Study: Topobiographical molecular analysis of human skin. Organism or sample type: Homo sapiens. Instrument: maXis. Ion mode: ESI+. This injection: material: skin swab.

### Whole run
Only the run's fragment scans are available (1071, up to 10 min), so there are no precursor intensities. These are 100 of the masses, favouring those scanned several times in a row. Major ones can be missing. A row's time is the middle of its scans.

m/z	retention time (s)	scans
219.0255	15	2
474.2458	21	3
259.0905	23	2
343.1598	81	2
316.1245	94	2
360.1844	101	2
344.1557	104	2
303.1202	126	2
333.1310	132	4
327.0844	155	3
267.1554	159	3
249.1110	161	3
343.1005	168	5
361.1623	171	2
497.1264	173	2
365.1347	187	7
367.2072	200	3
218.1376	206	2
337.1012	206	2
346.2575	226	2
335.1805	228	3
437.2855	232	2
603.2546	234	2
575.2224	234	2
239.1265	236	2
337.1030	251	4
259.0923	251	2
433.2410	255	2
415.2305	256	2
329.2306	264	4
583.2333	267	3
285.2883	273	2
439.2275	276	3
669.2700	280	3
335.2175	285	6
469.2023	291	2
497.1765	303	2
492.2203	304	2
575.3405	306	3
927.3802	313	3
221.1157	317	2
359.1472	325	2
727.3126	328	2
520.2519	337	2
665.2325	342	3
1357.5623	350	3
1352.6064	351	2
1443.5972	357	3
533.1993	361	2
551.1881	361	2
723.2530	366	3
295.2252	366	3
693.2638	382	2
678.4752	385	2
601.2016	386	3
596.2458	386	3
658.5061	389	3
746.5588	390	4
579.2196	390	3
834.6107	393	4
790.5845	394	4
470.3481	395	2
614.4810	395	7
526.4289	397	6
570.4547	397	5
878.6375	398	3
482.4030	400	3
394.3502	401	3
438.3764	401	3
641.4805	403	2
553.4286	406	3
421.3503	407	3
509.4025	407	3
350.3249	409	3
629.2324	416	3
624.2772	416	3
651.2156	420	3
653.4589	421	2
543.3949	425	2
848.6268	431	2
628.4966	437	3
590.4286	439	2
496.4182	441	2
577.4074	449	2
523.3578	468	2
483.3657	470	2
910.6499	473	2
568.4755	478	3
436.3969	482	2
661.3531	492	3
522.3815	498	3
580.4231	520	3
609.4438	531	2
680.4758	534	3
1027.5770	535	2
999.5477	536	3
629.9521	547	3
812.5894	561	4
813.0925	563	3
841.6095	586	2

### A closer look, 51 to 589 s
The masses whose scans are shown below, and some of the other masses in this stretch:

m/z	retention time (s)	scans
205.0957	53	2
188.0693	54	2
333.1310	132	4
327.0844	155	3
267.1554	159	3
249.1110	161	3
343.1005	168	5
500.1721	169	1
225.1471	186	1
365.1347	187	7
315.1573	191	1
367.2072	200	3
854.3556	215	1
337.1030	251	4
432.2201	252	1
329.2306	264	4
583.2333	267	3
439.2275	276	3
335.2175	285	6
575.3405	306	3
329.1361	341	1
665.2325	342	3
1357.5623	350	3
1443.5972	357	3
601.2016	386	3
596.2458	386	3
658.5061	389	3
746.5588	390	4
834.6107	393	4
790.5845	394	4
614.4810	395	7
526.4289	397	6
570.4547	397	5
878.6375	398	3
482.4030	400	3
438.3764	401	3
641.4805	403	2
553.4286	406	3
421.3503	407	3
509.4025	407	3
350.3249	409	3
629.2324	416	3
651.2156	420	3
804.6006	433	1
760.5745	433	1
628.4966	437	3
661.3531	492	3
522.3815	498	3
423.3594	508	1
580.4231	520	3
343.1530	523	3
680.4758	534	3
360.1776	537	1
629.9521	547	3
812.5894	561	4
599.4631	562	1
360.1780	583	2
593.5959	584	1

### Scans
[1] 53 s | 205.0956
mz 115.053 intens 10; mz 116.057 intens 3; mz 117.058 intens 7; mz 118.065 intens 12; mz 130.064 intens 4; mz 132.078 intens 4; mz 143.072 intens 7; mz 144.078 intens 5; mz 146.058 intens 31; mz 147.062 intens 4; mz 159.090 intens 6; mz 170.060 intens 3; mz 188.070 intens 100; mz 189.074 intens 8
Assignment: [M+H]+ of C11H12N2O2, probably Tryptophan, NC(Cc1c[nH]c2ccccc12)C(=O)O. Confidence 0.82. Likely class: Indoles and derivatives.
Assigned peaks: 115.053 C9H7+ loss of C2H6N2O2; 118.065 C8H8N+ loss of C3H5NO2; 132.078 C9H10N+ loss of C2H3NO2; 144.078 C10H10N+ loss of CH3NO2; 146.058 C9H8NO+ loss of C2H5NO; 159.090 C10H11N2+ tryptophan immonium; 188.070 C11H10NO2+ loss of NH3
Candidates for C11H12N2O2 [M+H]+, with the chance of each: Tryptophan, NC(Cc1c[nH]c2ccccc12)C(=O)O: 0.82; none of these: 0.18

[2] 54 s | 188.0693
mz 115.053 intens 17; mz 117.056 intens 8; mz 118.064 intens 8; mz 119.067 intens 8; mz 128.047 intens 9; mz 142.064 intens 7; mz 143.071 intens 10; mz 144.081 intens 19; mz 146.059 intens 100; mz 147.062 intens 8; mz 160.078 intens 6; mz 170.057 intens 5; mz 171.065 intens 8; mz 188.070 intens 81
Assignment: Elutes with scan 1, and together they fit one molecule, C11H12N2O2, as [M+H]+ there and [M+H-NH3]+ here. So this ion is probably C11H10NO2+.
Assigned peaks: 115.053 C9H7+ loss of C2H3NO2; 118.064 C8H8N+ loss of C3H2O2; 128.047 C9H6N+ loss of C2H4O2; 142.064 C10H8N+ loss of CH2O2; 144.081 C10H10N+ loss of CO2; 146.059 C9H8NO+ loss of C2H2O; 188.070 C11H10NO2+ (precursor)

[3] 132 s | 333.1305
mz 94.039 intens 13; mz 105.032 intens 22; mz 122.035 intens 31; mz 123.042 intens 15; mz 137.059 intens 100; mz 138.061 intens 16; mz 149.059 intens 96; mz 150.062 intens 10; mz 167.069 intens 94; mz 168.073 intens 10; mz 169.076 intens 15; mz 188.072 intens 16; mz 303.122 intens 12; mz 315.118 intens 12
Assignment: The ion is C18H21O6+. Confidence 1.00.
Assigned peaks: 105.032 C7H5O+; 123.042 C7H7O2+; 137.059 C8H9O2+; 149.059 C9H9O2+; 167.069 C9H11O3+; 303.122 C17H19O5+ loss of CH2O; 315.118 C18H19O5+ loss of H2O

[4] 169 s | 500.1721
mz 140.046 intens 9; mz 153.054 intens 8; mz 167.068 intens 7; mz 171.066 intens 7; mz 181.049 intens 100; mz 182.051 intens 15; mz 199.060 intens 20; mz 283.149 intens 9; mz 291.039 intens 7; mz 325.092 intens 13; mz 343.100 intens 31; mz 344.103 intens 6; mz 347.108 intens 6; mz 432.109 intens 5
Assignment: Likely formula C22H26O12 ([M+NH4]+, ion C22H30NO12+). Confidence 0.93. Likely class: Tannins.
Assigned peaks: 153.054 C8H9O3+; 167.068 C9H11O3+; 181.049 C9H9O4+; 199.060 C9H11O5+; 325.092 C15H17O8+; 343.100 C15H19O9+; 347.108 C18H19O7+; 432.109 C17H22NO12+ loss of C5H8
Candidates for C22H26O12 [M+NH4]+, with the chance of each: 4-Hydroxy-2-methoxyphenol 1-O-(6-O-syringoyl)glucoside, COc1cc(O)ccc1OC1OC(COC(=O)c2cc(OC)c(O)c(OC)c2)C(O)C(O)C1O: 0.23; COc1cc(OC2OC(COC(=O)c3cc(OC)c(O)c(OC)c3)C(O)C(O)C2O)ccc1O: 0.12; none of these: 0.65

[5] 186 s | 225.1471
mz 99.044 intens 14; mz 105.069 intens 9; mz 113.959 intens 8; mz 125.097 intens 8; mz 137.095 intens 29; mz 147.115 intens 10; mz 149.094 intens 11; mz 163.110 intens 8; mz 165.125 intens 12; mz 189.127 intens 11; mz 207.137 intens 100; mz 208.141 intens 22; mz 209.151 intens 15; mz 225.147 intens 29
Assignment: Likely formula C13H20O3 ([M+H]+, ion C13H21O3+). Confidence 0.91.
Assigned peaks: 99.044 C5H7O2+; 105.069 C8H9+; 125.097 C8H13O+; 137.095 C9H13O+ loss of C4H8O2; 147.115 C11H15+ loss of C2H6O3; 149.094 C10H13O+ loss of C3H8O2; 163.110 C11H15O+ loss of C2H6O2; 165.125 C11H17O+ loss of C2H4O2; 189.127 C13H17O+ loss of 2 H2O; 207.137 C13H19O2+ loss of H2O; 225.147 C13H21O3+ (precursor)

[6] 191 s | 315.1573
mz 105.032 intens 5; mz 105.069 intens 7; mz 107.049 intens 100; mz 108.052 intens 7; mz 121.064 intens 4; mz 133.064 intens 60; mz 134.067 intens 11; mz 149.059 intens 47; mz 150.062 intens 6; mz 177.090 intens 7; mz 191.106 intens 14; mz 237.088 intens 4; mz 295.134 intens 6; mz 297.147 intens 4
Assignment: The ion is C19H23O4+. Possibly formed in the source. Confidence 1.00.
Assigned peaks: 105.032 C7H5O+; 105.069 C8H9+; 107.049 C7H7O+; 133.064 C9H9O+; 149.059 C9H9O2+; 177.090 C11H13O2+; 191.106 C12H15O2+; 297.147 C19H21O3+ loss of H2O

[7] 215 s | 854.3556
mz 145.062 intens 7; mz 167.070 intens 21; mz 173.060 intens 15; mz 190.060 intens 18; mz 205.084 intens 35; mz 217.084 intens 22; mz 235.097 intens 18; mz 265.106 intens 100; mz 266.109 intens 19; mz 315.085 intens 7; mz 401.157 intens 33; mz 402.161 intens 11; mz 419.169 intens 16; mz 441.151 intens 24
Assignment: Likely formula C44H52O16 ([M+NH4]+, ion C44H56NO16+). Confidence 0.91.
Assigned peaks: 145.062 C10H9O+; 167.070 C9H11O3+; 173.060 C11H9O2+; 205.084 C12H13O3+; 217.084 C13H13O3+; 265.106 C14H17O5+; 315.085 C17H15O6+; 401.157 C22H25O7+; 441.151 C24H25O8+

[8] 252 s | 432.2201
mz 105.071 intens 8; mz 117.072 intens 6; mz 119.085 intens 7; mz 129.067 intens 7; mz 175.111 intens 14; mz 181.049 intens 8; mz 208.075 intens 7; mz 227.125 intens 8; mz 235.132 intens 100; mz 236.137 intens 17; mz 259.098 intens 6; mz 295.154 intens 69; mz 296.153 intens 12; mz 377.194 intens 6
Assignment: Likely formula C20H30O9 ([M+NH4]+, ion C20H34NO9+). Confidence 0.92. Likely class: Carboxylic acids and derivatives.
Assigned peaks: 105.071 C8H9+; 119.085 C9H11+; 175.111 C12H15O+; 181.049 C9H9O4+; 208.075 C14H10NO+; 227.125 C12H19O4+; 235.132 C14H19O3+; 259.098 C8H19O9+; 295.154 C16H23O5+
Candidates for C20H30O9 [M+NH4]+, with the chance of each: C=C(CCOC(C)=O)CC1CC(OC(C)=O)C(OC(C)=O)C(CCOC(C)=O)O1: 0.13; CC(=O)OC(C)C(OC(C)=O)C(OC(C)=O)C(CCC1CCCC1=O)OC(C)=O (in silico): 0.03; none of these: 0.84

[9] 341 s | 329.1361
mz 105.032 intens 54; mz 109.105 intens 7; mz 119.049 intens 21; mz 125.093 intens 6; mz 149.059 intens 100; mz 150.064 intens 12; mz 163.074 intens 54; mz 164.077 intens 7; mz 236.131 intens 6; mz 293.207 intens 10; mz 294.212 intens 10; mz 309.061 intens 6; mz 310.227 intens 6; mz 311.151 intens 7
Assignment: Likely formula C19H20O5 ([M+H]+, ion C19H21O5+). Confidence 0.90.
Assigned peaks: 105.032 C7H5O+; 119.049 C8H7O+; 149.059 C9H9O2+; 163.074 C10H11O2+

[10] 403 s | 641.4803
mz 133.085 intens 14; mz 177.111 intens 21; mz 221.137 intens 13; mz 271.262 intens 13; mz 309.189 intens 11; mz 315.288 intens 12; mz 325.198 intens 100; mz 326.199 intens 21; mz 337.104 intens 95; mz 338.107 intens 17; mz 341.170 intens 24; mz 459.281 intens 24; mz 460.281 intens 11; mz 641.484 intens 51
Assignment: Likely formula C33H68O11 ([M+H]+, ion C33H69O11+). Confidence 0.91. Likely class: Organooxygen compounds.
Assigned peaks: 133.085 C6H13O3+; 177.111 C8H17O4+; 221.137 C10H21O5+; 271.262 C17H35O2+; 309.189 C14H29O7+; 315.288 C19H39O3+; 325.198 C18H29O5+; 459.281 C20H43O11+; 641.484 C33H69O11+ (precursor)
Candidates for C33H68O11 [M+H]+, with the chance of each: C13-Alcohol-10-ethoxylate, CCCCCCCCCCCCCOCCOCCOCCOCCOCCOCCOCCOCCOCCOCCO: 0.23; CC(C)CCCCCCCCCCOCCOCCOCCOCCOCCOCCOCCOCCOCCOCCO: 0.07; none of these: 0.70

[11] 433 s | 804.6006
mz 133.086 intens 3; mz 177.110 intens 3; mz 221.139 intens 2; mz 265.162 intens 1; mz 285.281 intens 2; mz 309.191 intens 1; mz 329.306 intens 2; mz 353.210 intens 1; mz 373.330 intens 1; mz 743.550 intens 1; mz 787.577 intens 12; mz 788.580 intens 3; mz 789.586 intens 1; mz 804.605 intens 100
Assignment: Likely formula C40H82O14 ([M+NH4]+, ion C40H86NO14+). Confidence 0.95. Likely class: Organooxygen compounds.
Assigned peaks: 133.086 C6H13O3+; 177.110 C8H17O4+; 221.139 C10H21O5+; 265.162 C12H25O6+; 285.281 C18H37O2+; 309.191 C14H29O7+; 353.210 C23H29O3+; 373.330 C22H45O4+; 743.550 C38H79O13+ loss of C2H7NO; 787.577 C40H83O14+ loss of NH3; 804.605 C40H86NO14+ (precursor)
Candidates for C40H82O14 [M+NH4]+, with the chance of each: CCCCCCCCCCCCCCOCCOCCOCCOCCOCCOCCOCCOCCOCCOCCOCCOCCOCCO: 0.41; none of these: 0.59

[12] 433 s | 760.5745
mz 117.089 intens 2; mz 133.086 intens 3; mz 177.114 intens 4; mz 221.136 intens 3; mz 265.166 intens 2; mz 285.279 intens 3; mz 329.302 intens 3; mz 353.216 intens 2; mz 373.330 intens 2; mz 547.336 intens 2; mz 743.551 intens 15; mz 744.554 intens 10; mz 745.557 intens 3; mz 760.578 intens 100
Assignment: The ion is C38H82NO13+. Confidence 0.94.
Assigned peaks: 117.089 C6H13O2+; 133.086 C6H13O3+; 221.136 C10H21O5+; 285.279 C18H37O2+; 329.302 C20H41O3+; 353.216 C16H33O8+; 373.330 C22H45O4+; 743.551 C38H79O13+ loss of NH3; 760.578 C38H82NO13+ (precursor)

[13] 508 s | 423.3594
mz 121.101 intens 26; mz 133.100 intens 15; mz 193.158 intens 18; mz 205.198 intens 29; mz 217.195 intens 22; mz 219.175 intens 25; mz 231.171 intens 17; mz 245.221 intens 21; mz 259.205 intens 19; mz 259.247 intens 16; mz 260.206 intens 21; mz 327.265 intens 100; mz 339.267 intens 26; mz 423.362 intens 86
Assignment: Likely formula C30H46O ([M+H]+, ion C30H47O+). Confidence 0.78.
Assigned peaks: 121.101 C9H13+; 133.100 C10H13+; 193.158 C13H21O+; 217.195 C16H25+; 219.175 C15H23O+; 231.171 C16H23O+; 259.205 C18H27O+; 327.265 C23H35O+ loss of C7H12; 339.267 C24H35O+ loss of C6H12; 423.362 C30H47O+ (precursor)

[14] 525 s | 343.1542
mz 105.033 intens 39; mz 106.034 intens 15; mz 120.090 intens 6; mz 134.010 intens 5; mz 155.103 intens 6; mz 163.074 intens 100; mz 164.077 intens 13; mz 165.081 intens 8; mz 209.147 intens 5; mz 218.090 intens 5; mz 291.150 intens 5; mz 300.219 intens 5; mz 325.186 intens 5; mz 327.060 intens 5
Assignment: [M+H]+ of C20H22O5; best candidate, uncertain: Di(propylene glycol) dibenzoate, CC(COCC(C)OC(=O)c1ccccc1)OC(=O)c1ccccc1. A better scan would help confirm this. Confidence 0.66.
Assigned peaks: 105.033 C7H5O+; 163.074 C10H11O2+
Candidates for C20H22O5 [M+H]+, with the chance of each: Di(propylene glycol) dibenzoate, CC(COCC(C)OC(=O)c1ccccc1)OC(=O)c1ccccc1: 0.66; 3-(3-benzoyloxypropoxy)propyl benzoate, O=C(OCCCOCCCOC(=O)c1ccccc1)c1ccccc1: 0.08; 2-(2-benzoyloxypropoxy)propyl benzoate, CC(COC(=O)c1ccccc1)OCC(C)OC(=O)c1ccccc1: 0.05; none of these: 0.21

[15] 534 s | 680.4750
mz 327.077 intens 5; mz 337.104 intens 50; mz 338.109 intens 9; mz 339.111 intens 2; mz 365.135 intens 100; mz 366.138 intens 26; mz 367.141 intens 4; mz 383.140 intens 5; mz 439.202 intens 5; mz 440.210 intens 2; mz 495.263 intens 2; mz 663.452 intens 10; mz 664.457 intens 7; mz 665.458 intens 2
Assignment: Tentative composition C42H67NO4P+. A better scan would help confirm this.

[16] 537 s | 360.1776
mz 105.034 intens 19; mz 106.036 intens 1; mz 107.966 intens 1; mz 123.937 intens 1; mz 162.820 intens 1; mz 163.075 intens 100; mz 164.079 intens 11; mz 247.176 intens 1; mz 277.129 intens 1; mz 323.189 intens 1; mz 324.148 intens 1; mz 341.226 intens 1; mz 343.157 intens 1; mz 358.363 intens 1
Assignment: [M+NH4]+ of C20H22O5; probably Di(propylene glycol) dibenzoate, CC(COCC(C)OC(=O)c1ccccc1)OC(=O)c1ccccc1 or a near isomer. Confidence 0.82. Likely class: Benzene and substituted derivatives.
Assigned peaks: 105.034 C7H5O+; 163.075 C10H11O2+
Candidates for C20H22O5 [M+NH4]+, with the chance of each: Di(propylene glycol) dibenzoate, CC(COCC(C)OC(=O)c1ccccc1)OC(=O)c1ccccc1: 0.34; 2-(2-benzoyloxypropoxy)propyl benzoate, CC(COC(=O)c1ccccc1)OCC(C)OC(=O)c1ccccc1: 0.14; 2-(1-benzoyloxypropan-2-yloxy)propyl benzoate, CC(COC(=O)c1ccccc1)OC(C)COC(=O)c1ccccc1: 0.06; 3-(3-benzoyloxypropoxy)propyl benzoate, O=C(OCCCOCCCOC(=O)c1ccccc1)c1ccccc1: 0.04; none of these: 0.42

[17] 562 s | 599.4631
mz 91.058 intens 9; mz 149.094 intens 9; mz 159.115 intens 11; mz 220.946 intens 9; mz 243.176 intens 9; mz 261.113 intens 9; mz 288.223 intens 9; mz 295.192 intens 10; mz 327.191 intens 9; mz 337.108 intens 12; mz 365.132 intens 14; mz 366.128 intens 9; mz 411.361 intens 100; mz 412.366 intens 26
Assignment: Tentative composition C38H63O5+. A better scan would help confirm this. Confidence 0.72.
Assigned peaks: 149.094 C10H13O+; 159.115 C12H15+; 243.176 C17H23O+; 261.113 C15H17O4+; 295.192 C17H27O4+; 327.191 C21H27O3+; 411.361 C29H47O+
Candidates for C38H62O5 [M+H]+, with the chance of each: CCC(CCC(C)C1CCC2C3C(=O)C=C4CC(OC(=O)CCCCCCCC(=O)O)CCC4(C)C3CCC12C)C(C)C (in silico): 0.10; none of these: 0.90

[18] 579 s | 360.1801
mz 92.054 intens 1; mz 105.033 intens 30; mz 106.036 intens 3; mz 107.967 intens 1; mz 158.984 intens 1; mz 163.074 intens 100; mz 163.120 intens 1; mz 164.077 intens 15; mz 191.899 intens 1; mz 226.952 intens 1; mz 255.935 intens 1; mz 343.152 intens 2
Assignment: [M+NH4]+ of C20H22O5; probably Di(propylene glycol) dibenzoate, CC(COCC(C)OC(=O)c1ccccc1)OC(=O)c1ccccc1 or a near isomer. Confidence 0.83. Likely class: Benzene and substituted derivatives.
Assigned peaks: 105.033 C7H5O+; 163.074 C10H11O2+
Candidates for C20H22O5 [M+NH4]+, with the chance of each: Di(propylene glycol) dibenzoate, CC(COCC(C)OC(=O)c1ccccc1)OC(=O)c1ccccc1: 0.34; 2-(2-benzoyloxypropoxy)propyl benzoate, CC(COC(=O)c1ccccc1)OCC(C)OC(=O)c1ccccc1: 0.14; 2-(1-benzoyloxypropan-2-yloxy)propyl benzoate, CC(COC(=O)c1ccccc1)OC(C)COC(=O)c1ccccc1: 0.06; 3-(3-benzoyloxypropoxy)propyl benzoate, O=C(OCCCOCCCOC(=O)c1ccccc1)c1ccccc1: 0.04; none of these: 0.42

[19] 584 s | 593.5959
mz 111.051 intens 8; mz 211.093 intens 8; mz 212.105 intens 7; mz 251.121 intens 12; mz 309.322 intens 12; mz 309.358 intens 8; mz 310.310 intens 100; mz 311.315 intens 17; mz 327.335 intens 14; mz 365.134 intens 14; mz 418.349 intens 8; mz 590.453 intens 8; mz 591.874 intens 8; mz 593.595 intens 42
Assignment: Tentative composition C38H77N2O2+. Confidence 0.58.
Assigned peaks: 309.322 C20H41N2+; 310.310 C20H40NO+; 327.335 C20H43N2O+; 593.595 C38H77N2O2+ (precursor)
Candidates for C38H76N2O2 [M+H]+, with the chance of each: CCCCCCCCCCCCCCCCCC(=O)NCCNC(=O)CCCCCCCCCCCCCCCCC: 0.43; CC(C)CCCCCCCCCCCCCCC(=O)NCCNC(=O)CCCCCCCCCCCCCCC(C)C: 0.04; none of these: 0.53

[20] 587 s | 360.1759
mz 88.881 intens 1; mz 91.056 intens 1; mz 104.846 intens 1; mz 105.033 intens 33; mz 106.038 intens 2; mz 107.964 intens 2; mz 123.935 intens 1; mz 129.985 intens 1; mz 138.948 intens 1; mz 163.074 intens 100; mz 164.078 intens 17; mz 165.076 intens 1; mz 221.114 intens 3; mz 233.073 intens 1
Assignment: [M+NH4]+ of C20H22O5; probably Di(propylene glycol) dibenzoate, CC(COCC(C)OC(=O)c1ccccc1)OC(=O)c1ccccc1 or a near isomer. Confidence 0.83. Likely class: Benzene and substituted derivatives.
Assigned peaks: 105.033 C7H5O+; 163.074 C10H11O2+
Candidates for C20H22O5 [M+NH4]+, with the chance of each: Di(propylene glycol) dibenzoate, CC(COCC(C)OC(=O)c1ccccc1)OC(=O)c1ccccc1: 0.34; 2-(2-benzoyloxypropoxy)propyl benzoate, CC(COC(=O)c1ccccc1)OCC(C)OC(=O)c1ccccc1: 0.14; 2-(1-benzoyloxypropan-2-yloxy)propyl benzoate, CC(COC(=O)c1ccccc1)OC(C)COC(=O)c1ccccc1: 0.06; 3-(3-benzoyloxypropoxy)propyl benzoate, O=C(OCCCOCCCOC(=O)c1ccccc1)c1ccccc1: 0.04; none of these: 0.42

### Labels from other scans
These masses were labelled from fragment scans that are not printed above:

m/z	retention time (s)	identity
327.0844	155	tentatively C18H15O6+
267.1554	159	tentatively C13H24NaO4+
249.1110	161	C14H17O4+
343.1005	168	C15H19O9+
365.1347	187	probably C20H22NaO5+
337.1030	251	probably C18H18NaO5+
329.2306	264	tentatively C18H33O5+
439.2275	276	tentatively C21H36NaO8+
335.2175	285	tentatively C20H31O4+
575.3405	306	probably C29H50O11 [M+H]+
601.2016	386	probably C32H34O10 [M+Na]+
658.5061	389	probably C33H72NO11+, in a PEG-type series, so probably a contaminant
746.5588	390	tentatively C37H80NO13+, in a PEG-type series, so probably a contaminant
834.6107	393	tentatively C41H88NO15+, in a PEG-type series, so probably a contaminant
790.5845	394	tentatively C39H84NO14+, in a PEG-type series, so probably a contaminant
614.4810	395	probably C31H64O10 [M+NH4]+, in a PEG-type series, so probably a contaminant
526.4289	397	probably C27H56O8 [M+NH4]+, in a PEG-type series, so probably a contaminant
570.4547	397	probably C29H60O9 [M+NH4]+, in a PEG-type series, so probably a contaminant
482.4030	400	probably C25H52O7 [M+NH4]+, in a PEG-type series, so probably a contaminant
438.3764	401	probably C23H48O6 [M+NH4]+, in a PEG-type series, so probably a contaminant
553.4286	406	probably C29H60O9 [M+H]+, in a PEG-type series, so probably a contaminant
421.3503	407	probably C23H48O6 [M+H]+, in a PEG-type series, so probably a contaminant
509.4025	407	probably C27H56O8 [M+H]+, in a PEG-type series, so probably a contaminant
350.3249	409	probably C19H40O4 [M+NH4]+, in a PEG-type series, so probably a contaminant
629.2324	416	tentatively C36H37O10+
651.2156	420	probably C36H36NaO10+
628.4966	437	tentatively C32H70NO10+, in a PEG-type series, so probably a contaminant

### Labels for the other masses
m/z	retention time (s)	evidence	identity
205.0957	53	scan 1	likely Tryptophan, C11H12N2O2 [M+H]+
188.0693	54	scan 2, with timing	probably [M+H-NH3]+ of the molecule that gives 205.0957 (likely Tryptophan)
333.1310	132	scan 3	C18H21O6+
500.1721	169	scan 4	probably C22H26O12 [M+NH4]+
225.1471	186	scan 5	probably C13H20O3 [M+H]+
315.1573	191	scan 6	C19H23O4+
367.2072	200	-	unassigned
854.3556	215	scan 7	probably C44H52O16 [M+NH4]+
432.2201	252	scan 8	probably C20H30O9 [M+NH4]+
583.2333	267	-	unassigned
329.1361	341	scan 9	probably C19H20O5 [M+H]+
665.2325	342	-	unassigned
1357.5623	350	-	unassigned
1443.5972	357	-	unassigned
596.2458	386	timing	probably [M+NH4]+ of the molecule that gives 601.2016 (C32H34O10)
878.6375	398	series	probably a PEG-type polymer or detergent, one of a series with steps of C2H4O
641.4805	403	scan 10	probably C33H68O11 [M+H]+, in a PEG-type series, so probably a contaminant
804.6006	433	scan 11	probably C40H82O14 [M+NH4]+, in a PEG-type series, so probably a contaminant
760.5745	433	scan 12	C38H82NO13+, in a PEG-type series, so probably a contaminant
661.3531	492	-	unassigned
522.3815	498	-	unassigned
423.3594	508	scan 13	probably C30H46O [M+H]+
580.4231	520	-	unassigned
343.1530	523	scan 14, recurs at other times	tentatively Di(propylene glycol) dibenzoate, C20H22O5 [M+H]+, usually a lab contaminant (perhaps background, or a peak's tail)
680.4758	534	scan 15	tentatively C42H67NO4P+
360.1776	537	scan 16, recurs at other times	likely Di(propylene glycol) dibenzoate or an isomer, C20H22O5 [M+NH4]+, usually a lab contaminant (perhaps background, or a peak's tail)
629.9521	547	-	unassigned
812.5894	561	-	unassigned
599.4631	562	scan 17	tentatively C38H63O5+
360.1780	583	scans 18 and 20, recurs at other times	likely Di(propylene glycol) dibenzoate or an isomer, C20H22O5 [M+NH4]+, usually a lab contaminant (perhaps background, or a peak's tail)
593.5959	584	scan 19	tentatively C38H77N2O2+

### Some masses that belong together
- At 53 s, 2 masses probably come from one molecule, likely Tryptophan (C11H12N2O2): 205.0957 [M+H]+ and 188.0693 [M+H-NH3]+.
- At 386 s, 2 masses probably come from one molecule, C32H34O10: 601.2016 [M+Na]+ and 596.2458 [M+NH4]+.